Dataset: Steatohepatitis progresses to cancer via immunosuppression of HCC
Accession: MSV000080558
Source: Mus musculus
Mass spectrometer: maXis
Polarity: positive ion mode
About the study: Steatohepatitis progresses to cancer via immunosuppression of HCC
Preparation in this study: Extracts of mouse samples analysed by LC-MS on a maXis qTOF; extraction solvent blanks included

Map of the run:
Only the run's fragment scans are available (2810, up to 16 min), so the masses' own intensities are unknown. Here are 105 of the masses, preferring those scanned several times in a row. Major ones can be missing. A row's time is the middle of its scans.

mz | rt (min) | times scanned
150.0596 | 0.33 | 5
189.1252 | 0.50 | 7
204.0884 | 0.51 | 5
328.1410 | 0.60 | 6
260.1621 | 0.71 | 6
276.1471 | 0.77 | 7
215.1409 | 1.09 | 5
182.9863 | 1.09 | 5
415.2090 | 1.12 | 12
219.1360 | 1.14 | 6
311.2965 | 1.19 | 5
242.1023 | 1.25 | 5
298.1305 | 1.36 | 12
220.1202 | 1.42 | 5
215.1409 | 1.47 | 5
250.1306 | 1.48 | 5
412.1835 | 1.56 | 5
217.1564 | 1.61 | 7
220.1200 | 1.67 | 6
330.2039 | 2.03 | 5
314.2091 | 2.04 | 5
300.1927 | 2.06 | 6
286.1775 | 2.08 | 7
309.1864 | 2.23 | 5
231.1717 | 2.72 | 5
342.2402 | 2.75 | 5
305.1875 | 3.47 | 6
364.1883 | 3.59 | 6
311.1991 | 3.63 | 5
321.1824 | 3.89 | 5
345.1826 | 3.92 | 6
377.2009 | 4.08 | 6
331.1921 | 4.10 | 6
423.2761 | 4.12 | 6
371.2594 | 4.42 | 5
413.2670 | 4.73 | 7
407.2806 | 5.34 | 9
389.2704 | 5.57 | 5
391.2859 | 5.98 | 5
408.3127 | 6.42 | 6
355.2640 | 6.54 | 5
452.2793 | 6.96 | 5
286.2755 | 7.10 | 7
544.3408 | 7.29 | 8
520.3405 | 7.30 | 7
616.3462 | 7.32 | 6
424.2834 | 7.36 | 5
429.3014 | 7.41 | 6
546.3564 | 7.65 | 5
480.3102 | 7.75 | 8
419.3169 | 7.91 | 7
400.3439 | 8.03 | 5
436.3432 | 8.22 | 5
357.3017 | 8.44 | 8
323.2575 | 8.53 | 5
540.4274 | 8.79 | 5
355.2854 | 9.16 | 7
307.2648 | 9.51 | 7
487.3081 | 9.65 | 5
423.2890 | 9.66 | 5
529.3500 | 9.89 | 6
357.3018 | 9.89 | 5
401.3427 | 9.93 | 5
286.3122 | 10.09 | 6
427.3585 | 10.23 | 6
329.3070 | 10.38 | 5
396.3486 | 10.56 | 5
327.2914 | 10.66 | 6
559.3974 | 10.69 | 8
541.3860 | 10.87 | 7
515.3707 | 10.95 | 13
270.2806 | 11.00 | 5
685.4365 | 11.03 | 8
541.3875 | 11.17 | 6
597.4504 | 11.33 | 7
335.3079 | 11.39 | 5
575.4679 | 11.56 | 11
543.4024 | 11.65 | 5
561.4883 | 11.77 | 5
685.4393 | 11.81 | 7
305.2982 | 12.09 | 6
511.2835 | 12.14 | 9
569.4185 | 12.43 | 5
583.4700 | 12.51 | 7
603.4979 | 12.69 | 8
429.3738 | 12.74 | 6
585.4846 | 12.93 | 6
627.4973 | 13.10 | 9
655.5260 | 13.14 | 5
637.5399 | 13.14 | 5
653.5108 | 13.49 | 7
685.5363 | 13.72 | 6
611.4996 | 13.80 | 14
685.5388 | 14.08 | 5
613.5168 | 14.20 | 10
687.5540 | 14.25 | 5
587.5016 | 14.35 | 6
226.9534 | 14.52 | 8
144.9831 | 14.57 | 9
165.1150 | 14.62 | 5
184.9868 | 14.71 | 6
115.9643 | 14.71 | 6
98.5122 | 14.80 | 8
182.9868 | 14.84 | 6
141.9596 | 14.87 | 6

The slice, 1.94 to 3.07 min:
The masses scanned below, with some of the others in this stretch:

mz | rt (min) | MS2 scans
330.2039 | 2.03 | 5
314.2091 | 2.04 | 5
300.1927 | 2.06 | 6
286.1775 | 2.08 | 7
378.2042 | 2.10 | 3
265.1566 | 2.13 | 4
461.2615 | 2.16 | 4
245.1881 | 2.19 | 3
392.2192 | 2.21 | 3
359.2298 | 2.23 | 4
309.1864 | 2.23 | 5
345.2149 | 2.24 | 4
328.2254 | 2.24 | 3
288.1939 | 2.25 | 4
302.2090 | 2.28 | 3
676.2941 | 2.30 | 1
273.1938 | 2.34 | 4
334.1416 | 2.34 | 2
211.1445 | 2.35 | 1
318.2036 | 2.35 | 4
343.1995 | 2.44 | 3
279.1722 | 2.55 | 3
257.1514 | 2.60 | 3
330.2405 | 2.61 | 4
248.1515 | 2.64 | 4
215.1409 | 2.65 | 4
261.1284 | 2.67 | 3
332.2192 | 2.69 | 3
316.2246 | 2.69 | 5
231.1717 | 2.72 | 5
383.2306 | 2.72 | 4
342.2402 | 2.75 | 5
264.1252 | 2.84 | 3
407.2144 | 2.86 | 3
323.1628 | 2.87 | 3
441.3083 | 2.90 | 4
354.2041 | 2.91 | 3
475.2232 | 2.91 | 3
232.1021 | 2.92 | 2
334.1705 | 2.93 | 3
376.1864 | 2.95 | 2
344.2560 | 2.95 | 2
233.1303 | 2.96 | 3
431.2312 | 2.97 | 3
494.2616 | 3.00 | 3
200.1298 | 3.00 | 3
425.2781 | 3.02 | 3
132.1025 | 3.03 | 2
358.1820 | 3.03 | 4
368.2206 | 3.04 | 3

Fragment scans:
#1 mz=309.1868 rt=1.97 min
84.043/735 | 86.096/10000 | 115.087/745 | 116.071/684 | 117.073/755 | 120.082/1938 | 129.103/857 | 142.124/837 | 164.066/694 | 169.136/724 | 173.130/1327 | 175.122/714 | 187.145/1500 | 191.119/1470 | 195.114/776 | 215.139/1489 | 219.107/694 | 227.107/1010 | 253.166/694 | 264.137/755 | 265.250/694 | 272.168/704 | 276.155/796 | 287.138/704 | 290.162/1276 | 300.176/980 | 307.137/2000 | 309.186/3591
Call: Small ions: 116.071 C5H10NO2+, 115.087 C5H11N2O+, 86.096 C5H12N+. Possible markers: 86.096 (leucine or isoleucine immonium). No formula scored well. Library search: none.

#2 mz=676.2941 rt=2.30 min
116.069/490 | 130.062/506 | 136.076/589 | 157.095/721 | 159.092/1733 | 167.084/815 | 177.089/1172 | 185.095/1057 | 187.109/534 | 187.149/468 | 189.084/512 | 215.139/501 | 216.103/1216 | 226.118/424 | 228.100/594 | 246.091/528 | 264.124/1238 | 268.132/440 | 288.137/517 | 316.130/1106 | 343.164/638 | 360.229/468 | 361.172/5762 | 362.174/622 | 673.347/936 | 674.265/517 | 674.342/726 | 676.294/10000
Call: No formula scored well. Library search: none.

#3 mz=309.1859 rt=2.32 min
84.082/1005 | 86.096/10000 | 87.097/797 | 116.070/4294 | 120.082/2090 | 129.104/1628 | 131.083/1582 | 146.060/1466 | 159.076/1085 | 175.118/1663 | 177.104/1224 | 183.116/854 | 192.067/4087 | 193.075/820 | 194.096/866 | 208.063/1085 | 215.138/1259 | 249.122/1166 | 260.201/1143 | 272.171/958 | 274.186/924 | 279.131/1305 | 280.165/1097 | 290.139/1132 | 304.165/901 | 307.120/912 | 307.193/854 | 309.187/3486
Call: Small ions: 116.070 C5H10NO2+, 86.096 C5H12N+, 84.082 C5H10N+. Possible markers: 86.096 (leucine or isoleucine immonium). No formula scored well. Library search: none.

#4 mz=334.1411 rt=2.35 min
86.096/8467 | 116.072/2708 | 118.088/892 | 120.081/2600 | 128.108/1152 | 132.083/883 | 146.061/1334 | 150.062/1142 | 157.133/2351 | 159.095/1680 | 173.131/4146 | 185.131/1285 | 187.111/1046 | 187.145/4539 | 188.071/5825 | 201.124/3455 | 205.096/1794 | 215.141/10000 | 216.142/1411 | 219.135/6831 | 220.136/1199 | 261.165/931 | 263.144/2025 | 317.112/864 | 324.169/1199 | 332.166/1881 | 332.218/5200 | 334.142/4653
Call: Losses from the precursor: C5H7NO3 to 205.096. Small ions: 118.088 C5H12NO2+, 116.072 C5H10NO2+, 86.096 C5H12N+. Possible markers: 86.096 (leucine or isoleucine immonium). Ranked ion formulas (unconfirmed): C13H24N3O5S+ 0.15. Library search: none.

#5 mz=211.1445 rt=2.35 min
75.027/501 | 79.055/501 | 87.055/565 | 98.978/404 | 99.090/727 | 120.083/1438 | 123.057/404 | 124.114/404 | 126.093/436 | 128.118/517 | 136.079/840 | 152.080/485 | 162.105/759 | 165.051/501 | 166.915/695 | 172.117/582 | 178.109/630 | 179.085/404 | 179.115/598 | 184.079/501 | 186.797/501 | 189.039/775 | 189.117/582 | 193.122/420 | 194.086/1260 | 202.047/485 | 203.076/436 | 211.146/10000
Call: Tentative composition C11H19N2O2+. Another ion of the same compound would help confirm this.

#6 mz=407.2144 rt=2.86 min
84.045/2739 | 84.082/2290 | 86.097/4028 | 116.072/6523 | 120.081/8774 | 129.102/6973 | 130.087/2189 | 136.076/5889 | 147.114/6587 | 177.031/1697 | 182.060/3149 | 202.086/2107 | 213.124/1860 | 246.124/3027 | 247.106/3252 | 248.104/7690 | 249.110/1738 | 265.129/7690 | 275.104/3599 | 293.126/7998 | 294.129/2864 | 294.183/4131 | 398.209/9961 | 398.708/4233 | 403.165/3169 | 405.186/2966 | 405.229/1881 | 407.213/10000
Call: Small ions: 116.072 C5H10NO2+, 86.097 C5H12N+, 84.082 C5H10N+. Possible markers: 86.097 (leucine or isoleucine immonium), 84.082 (lysine or pipecolate immonium). No formula scored well. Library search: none.

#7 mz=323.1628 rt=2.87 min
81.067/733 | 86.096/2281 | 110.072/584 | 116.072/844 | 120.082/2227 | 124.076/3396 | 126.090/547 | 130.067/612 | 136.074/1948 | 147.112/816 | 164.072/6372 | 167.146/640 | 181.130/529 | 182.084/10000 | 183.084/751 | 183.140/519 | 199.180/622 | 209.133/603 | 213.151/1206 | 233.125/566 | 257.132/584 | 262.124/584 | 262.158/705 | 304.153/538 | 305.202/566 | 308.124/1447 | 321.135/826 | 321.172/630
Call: Tentative composition C16H23N2O5+. This scan alone may not settle the call. Confidence 0.69.
Assigned peaks:
- 257.132 C15H17N2O2+
- 213.151 C12H21O3+
- 183.140 C11H19O2+
- 182.084 C9H12NO3+
- 167.146 C11H19O+
- 164.072 C9H10NO2+
- 147.112 C6H15N2O2+
- 130.067 C9H8N+
- 126.090 C7H12NO+
- 124.076 C7H10NO+
- 120.082 C8H10N+
- 116.072 C5H10NO2+
- 86.096 C5H12N+

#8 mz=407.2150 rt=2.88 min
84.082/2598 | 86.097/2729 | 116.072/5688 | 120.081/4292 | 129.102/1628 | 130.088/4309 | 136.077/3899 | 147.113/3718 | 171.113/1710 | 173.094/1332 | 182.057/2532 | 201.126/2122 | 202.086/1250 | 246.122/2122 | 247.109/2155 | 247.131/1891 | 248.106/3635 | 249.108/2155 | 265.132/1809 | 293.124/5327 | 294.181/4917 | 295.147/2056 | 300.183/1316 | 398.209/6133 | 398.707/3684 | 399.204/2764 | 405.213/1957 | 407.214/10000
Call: Small ions: 116.072 C5H10NO2+, 86.097 C5H12N+, 84.082 C5H10N+. Possible markers: 86.097 (leucine or isoleucine immonium), 84.082 (lysine or pipecolate immonium). No formula scored well. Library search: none.

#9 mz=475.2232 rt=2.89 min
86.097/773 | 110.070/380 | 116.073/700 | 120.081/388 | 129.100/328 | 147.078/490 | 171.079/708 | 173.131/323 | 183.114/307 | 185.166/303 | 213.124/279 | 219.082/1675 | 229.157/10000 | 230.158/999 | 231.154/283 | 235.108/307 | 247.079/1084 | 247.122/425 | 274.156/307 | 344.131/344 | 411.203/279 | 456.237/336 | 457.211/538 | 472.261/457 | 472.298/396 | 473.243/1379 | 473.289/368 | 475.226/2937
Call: C20H35N4O7S+; most likely C20H34N4O7S as [M+H]+. No structure assigned. This scan alone may not settle the call. Confidence 0.92.
Assigned peaks:
- 475.226 C20H35N4O7S+ (precursor)
- 457.211 C20H33N4O6S+ loss of H2O
- 147.078 C5H11N2O3+
- 116.073 C5H10NO2+
- 86.097 C5H12N+
Candidates for C20H34N4O7S [M+H]+, with the chance of each:
- 8% CCC(C)C(NC(=O)C1CCCN1C(=O)C(CCSC)NC(=O)C(N)CC(=O)O)C(=O)O (in silico)
- 3% CSCCC(NC(=O)C(N)CC(=O)O)C(=O)N1CCCC1C(=O)NC(CC(C)C)C(=O)O (in silico)
- 89% none of these

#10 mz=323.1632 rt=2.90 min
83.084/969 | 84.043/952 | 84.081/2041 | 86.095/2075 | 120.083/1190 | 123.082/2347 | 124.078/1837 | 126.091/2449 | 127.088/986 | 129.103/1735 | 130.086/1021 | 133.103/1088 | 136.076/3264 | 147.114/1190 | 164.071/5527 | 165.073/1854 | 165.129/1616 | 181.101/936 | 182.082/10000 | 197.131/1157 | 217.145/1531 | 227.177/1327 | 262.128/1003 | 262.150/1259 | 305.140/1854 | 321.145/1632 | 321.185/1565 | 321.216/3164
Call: Tentative composition C16H23N2O5+. This scan alone may not settle the call. Confidence 0.59.
Assigned peaks:
- 197.131 C10H17N2O2+
- 182.082 C9H12NO3+
- 181.101 C14H13+
- 165.129 C11H17O+
- 164.071 C9H10NO2+
- 147.114 C6H15N2O2+
- 136.076 C8H10NO+
- 133.103 C10H13+
- 130.086 C6H12NO2+
- 129.103 C6H13N2O+
- 127.088 C6H11N2O+
- 126.091 C7H12NO+
- 124.078 C7H10NO+
- 123.082 C8H11O+
- 120.083 C8H10N+
- 86.095 C5H12N+
- 84.081 C5H10N+
- 84.043 C4H6NO+
- 83.084 C6H11+

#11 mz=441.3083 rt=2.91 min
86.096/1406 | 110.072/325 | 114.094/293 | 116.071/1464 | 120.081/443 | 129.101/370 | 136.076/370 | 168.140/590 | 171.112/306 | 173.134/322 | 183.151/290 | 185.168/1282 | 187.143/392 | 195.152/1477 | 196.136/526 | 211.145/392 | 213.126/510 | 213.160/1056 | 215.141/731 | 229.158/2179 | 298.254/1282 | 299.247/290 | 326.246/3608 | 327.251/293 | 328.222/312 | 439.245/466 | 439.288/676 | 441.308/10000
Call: C22H41N4O5+; most likely C22H40N4O5 as [M+H]+. No structure assigned. Confidence 0.72.
Assigned peaks:
- 441.308 C22H41N4O5+ (precursor)
- 328.222 C16H30N3O4+
- 326.246 C17H32N3O3+
- 215.141 C10H19N2O3+
- 213.160 C11H21N2O2+
- 211.145 C11H19N2O2+
- 196.136 C11H18NO2+
- 195.152 C11H19N2O+
- 187.143 C9H19N2O2+
- 185.168 C10H21N2O+
- 183.151 C10H19N2O+
- 173.134 C13H17+
- 171.112 C8H15N2O2+
- 168.140 C10H18NO+
- 136.076 C8H10NO+
- 120.081 C8H10N+
- 116.071 C5H10NO2+
- 110.072 C5H8N3+
- 86.096 C5H12N+

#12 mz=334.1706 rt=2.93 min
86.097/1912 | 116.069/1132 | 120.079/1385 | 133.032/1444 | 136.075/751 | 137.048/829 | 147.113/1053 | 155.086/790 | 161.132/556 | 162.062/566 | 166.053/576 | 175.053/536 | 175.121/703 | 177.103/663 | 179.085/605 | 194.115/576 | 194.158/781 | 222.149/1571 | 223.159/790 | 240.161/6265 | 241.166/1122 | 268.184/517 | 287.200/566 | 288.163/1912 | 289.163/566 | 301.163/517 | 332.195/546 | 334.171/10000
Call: C15H28NO5S+; most likely C15H27NO5S as [M+H]+. No structure assigned. Confidence 0.85. Class: Carboxylic acids and derivatives. This scan alone may not settle the call.
Assigned peaks:
- 334.171 C15H28NO5S+ (precursor)
- 288.163 C14H26NO3S+ loss of CH2O2
- 240.161 C13H22NO3+ loss of C2H6O2S
- 222.149 C13H20NO2+
- 179.085 C14H11+
- 166.053 C5H12NO3S+
- 161.132 C12H17+
- 155.086 C12H11+
- 136.075 C8H10NO+
- 133.032 C5H9O2S+
- 86.097 C5H12N+
Candidates for C15H27NO5S [M+H]+, with the chance of each:
- 13% CSCCC(NC(=O)CCCCCCCCC(=O)O)C(=O)O (in silico)
- 87% none of these

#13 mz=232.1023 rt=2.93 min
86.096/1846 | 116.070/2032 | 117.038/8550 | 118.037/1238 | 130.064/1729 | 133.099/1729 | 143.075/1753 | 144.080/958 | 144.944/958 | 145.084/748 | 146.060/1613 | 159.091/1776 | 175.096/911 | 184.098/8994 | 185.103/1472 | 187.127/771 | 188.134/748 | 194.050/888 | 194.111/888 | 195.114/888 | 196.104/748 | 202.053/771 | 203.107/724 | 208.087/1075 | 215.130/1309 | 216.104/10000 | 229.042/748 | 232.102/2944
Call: The ion is C10H18NO3S+. Confidence 0.96. Class: Carboxylic acids and derivatives. This scan alone may not settle the call.
Assigned peaks:
- 232.102 C10H18NO3S+ (precursor)
- 202.053 C8H12NO3S+ loss of C2H6
- 184.098 C9H14NO3+ loss of CH4S
- 146.060 C9H8NO+
- 144.080 C10H10N+
- 130.064 C9H8N+
- 117.038 C5H9OS+
- 116.070 C5H10NO2+
- 86.096 C5H12N+

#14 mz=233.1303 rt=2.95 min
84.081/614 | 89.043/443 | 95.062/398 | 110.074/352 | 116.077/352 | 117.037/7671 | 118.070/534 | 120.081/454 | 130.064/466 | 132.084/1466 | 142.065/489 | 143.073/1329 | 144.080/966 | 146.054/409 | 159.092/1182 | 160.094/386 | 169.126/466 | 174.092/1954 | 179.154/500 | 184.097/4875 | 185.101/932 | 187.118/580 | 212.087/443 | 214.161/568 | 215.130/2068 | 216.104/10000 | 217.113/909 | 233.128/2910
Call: Tentatively Tryptophan ethyl ester, CCOC(=O)C(N)Cc1c[nH]c2ccccc12 (C13H16N2O2, [M+H]+).

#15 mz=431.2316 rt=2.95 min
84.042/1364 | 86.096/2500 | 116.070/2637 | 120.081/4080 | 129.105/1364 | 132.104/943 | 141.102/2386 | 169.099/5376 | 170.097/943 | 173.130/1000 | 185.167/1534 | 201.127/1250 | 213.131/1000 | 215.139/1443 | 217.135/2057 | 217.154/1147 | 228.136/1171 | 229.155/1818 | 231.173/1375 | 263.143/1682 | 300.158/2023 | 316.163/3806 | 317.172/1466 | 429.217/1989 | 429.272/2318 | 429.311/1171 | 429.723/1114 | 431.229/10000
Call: Tentative composition C22H31N4O5+. This scan alone may not settle the call. Confidence 0.80.
Assigned peaks:
- 431.229 C22H31N4O5+ (precursor)
- 263.143 C19H19O+
- 229.155 C11H21N2O3+
- 228.136 C10H18N3O3+
- 217.154 C10H21N2O3+
- 217.135 C13H17N2O+
- 215.139 C10H19N2O3+
- 213.131 C15H17O+
- 201.127 C14H17O+
- 185.167 C10H21N2O+
- 173.130 C8H17N2O2+
- 170.097 C12H12N+
- 169.099 C8H13N2O2+
- 141.102 C7H13N2O+
- 132.104 C6H14NO2+
- 120.081 C8H10N+
- 86.096 C5H12N+

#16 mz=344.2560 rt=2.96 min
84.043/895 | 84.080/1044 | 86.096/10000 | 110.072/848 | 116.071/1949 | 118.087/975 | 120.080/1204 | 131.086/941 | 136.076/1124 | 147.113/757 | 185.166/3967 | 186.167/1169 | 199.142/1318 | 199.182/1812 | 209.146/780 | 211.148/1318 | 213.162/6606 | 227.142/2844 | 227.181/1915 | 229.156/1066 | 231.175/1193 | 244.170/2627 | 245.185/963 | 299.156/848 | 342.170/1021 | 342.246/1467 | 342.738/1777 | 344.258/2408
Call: C17H34N3O4+; most likely C17H33N3O4 as [M+H]+. No structure assigned. Confidence 0.72.
Assigned peaks:
- 344.258 C17H34N3O4+ (precursor)
- 245.185 C12H25N2O3+ loss of C5H9NO
- 244.170 C16H22NO+
- 231.175 C16H23O+
- 229.156 C11H21N2O3+
- 227.142 C11H19N2O3+
- 213.162 C11H21N2O2+
- 211.148 C16H19+
- 199.182 C11H23N2O+
- 185.166 C10H21N2O+
- 147.113 C6H15N2O2+
- 136.076 C8H10NO+
- 131.086 C10H11+
- 120.080 C8H10N+
- 118.087 C5H12NO2+
- 116.071 C5H10NO2+
- 110.072 C5H8N3+
- 86.096 C5H12N+
- 84.080 C5H10N+
- 84.043 C4H6NO+
Candidates for C17H33N3O4 [M+H]+, with the chance of each:
- 19% Ile-Ile-Val, CCC(C)C(N)C(=O)NC(C(=O)NC(C(=O)O)C(C)C)C(C)CC
- 5% Ile-Leu-Val, CCC(C)C(N)C(=O)NC(CC(C)C)C(=O)NC(C(=O)O)C(C)C
- 5% Ile-Val-Leu, CCC(C)C(N)C(=O)NC(C(=O)NC(CC(C)C)C(=O)O)C(C)C
- 5% Leu-Ile-Val, CCC(C)C(NC(=O)C(N)CC(C)C)C(=O)NC(C(=O)O)C(C)C
- 4% Val-Ile-Leu, CCC(C)C(NC(=O)C(N)C(C)C)C(=O)NC(CC(C)C)C(=O)O
- 62% none of these

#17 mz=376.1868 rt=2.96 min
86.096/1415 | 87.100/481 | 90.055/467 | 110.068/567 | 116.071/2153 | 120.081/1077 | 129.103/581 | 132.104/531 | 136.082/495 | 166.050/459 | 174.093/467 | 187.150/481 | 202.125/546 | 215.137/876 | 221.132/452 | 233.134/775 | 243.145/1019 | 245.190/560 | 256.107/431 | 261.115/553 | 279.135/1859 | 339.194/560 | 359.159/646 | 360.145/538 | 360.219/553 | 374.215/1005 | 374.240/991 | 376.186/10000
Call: Tentative composition C19H26N3O5+. Another ion of the same compound would help confirm this. Confidence 0.65.
Assigned peaks:
- 376.186 C19H26N3O5+ (precursor)
- 359.159 C19H23N2O5+ loss of NH3
- 279.135 C14H19N2O4+ loss of C5H7NO
- 261.115 C15H17O4+
- 245.190 C17H25O+
- 233.134 C18H17+
- 215.137 C10H19N2O3+
- 202.125 C13H16NO+
- 187.150 C14H19+
- 174.093 C11H12NO+
- 166.050 C8H8NO3+
- 132.104 C6H14NO2+
- 129.103 C6H13N2O+
- 120.081 C8H10N+
- 116.071 C5H10NO2+
- 90.055 C3H8NO2+
- 86.096 C5H12N+

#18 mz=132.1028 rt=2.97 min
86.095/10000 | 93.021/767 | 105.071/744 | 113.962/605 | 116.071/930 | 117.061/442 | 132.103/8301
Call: [M+H]+ of C6H13NO2; a weak lead is Leucine, CC(C)CC(N)C(=O)O or something close to it. Confidence 0.58. Class: Carboxylic acids and derivatives. This scan alone may not settle the call.
Assigned peaks:
- 132.103 C6H14NO2+ (precursor)
- 116.071 C5H10NO2+ loss of CH4
- 86.095 C5H12N+ loss of CH2O2

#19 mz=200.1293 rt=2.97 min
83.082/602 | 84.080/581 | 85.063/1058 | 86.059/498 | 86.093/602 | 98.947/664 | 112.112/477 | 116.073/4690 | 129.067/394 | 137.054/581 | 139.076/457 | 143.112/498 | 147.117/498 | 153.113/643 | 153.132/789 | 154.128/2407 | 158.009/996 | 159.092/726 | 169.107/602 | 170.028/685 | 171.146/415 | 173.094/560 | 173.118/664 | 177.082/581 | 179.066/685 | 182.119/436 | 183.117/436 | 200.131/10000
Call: C10H18NO3+; most likely C10H17NO3 as [M+H]+. No structure assigned.

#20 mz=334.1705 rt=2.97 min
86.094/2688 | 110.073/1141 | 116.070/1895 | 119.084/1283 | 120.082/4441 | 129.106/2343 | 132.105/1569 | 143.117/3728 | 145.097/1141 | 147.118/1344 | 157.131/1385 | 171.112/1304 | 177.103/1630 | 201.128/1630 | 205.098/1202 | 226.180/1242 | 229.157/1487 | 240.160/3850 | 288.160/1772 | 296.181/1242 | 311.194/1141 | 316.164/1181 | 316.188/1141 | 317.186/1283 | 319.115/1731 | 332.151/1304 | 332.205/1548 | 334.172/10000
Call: The ion is C15H28NO5S+. This scan alone may not settle the call.

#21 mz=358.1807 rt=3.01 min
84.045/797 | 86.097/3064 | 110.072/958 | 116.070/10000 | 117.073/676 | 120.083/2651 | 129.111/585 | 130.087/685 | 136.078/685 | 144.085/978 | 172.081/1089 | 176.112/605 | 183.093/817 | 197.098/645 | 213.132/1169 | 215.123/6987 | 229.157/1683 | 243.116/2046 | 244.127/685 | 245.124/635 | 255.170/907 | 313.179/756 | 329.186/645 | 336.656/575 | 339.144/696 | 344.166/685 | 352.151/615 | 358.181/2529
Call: C16H28N3O4S+; most likely C16H27N3O4S as [M+H]+. No structure assigned. Confidence 0.80. Class: Carboxylic acids and derivatives. This scan alone may not settle the call.
Assigned peaks:
- 358.181 C16H28N3O4S+ (precursor)
- 344.166 C15H26N3O4S+ loss of CH2
- 255.170 C13H23N2O3+
- 229.157 C11H21N2O3+
- 215.123 C10H19N2OS+
- 213.132 C12H21OS+
- 183.093 C12H11N2+
- 176.112 C8H18NOS+
- 172.081 C8H14NOS+
- 144.085 C7H14NS+
- 136.078 C8H10NO+
- 130.087 C6H12NO2+
- 120.083 C8H10N+
- 116.070 C5H10NO2+
- 110.072 C5H8N3+
- 86.097 C5H12N+
- 84.045 C4H6NO+

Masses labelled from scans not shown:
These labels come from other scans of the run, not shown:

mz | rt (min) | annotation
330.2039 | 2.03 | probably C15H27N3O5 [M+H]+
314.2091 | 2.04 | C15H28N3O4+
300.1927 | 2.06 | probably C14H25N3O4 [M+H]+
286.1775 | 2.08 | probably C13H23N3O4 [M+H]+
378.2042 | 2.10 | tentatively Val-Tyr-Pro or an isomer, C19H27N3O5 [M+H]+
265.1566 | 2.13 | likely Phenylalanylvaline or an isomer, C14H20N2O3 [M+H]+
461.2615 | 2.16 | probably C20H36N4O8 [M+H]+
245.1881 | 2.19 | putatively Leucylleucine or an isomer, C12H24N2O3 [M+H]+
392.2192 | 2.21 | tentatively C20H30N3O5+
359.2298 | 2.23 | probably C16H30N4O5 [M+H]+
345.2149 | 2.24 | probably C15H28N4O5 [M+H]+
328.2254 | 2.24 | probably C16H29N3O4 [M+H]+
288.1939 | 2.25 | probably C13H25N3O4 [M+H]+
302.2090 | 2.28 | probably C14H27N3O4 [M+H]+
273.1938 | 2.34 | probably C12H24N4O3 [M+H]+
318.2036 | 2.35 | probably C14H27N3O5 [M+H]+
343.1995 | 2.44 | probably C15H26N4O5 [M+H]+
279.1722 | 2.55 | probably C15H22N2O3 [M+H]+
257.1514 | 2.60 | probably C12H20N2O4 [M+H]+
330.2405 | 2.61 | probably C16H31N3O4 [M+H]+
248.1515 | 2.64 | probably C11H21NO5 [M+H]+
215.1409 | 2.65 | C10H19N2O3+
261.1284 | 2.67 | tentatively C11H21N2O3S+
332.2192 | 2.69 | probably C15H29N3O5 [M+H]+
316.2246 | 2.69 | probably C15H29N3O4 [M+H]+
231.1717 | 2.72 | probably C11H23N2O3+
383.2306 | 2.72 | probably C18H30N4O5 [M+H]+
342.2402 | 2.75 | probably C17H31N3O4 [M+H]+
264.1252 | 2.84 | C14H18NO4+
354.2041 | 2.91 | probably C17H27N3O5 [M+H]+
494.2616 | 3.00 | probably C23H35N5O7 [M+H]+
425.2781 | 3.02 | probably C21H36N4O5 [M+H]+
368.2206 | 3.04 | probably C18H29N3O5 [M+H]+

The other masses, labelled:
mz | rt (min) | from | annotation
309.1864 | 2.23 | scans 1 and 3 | unknown
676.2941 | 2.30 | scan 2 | unknown
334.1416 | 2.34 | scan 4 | unknown
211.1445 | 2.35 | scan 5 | tentatively C11H19N2O2+
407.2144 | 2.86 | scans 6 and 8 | unknown
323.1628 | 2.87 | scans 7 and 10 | tentatively C16H23N2O5+
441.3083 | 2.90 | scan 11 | probably C22H40N4O5 [M+H]+
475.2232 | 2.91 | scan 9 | probably C20H34N4O7S [M+H]+
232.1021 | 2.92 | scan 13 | probably C10H18NO3S+
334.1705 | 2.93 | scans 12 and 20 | probably C15H27NO5S [M+H]+
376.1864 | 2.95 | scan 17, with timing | tentatively C19H26N3O5+, though it may just be [M+Na]+ of the molecule that gives 354.2041 (C17H27N3O5)
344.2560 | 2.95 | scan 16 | probably C17H33N3O4 [M+H]+
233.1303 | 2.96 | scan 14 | tentatively Tryptophan ethyl ester, C13H16N2O2 [M+H]+
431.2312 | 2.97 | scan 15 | tentatively C22H31N4O5+
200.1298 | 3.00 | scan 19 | probably C10H17NO3 [M+H]+
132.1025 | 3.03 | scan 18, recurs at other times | tentatively Leucine or an isomer, C6H13NO2 [M+H]+ (perhaps background, or a peak's tail)
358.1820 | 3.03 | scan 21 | probably C16H27N3O4S [M+H]+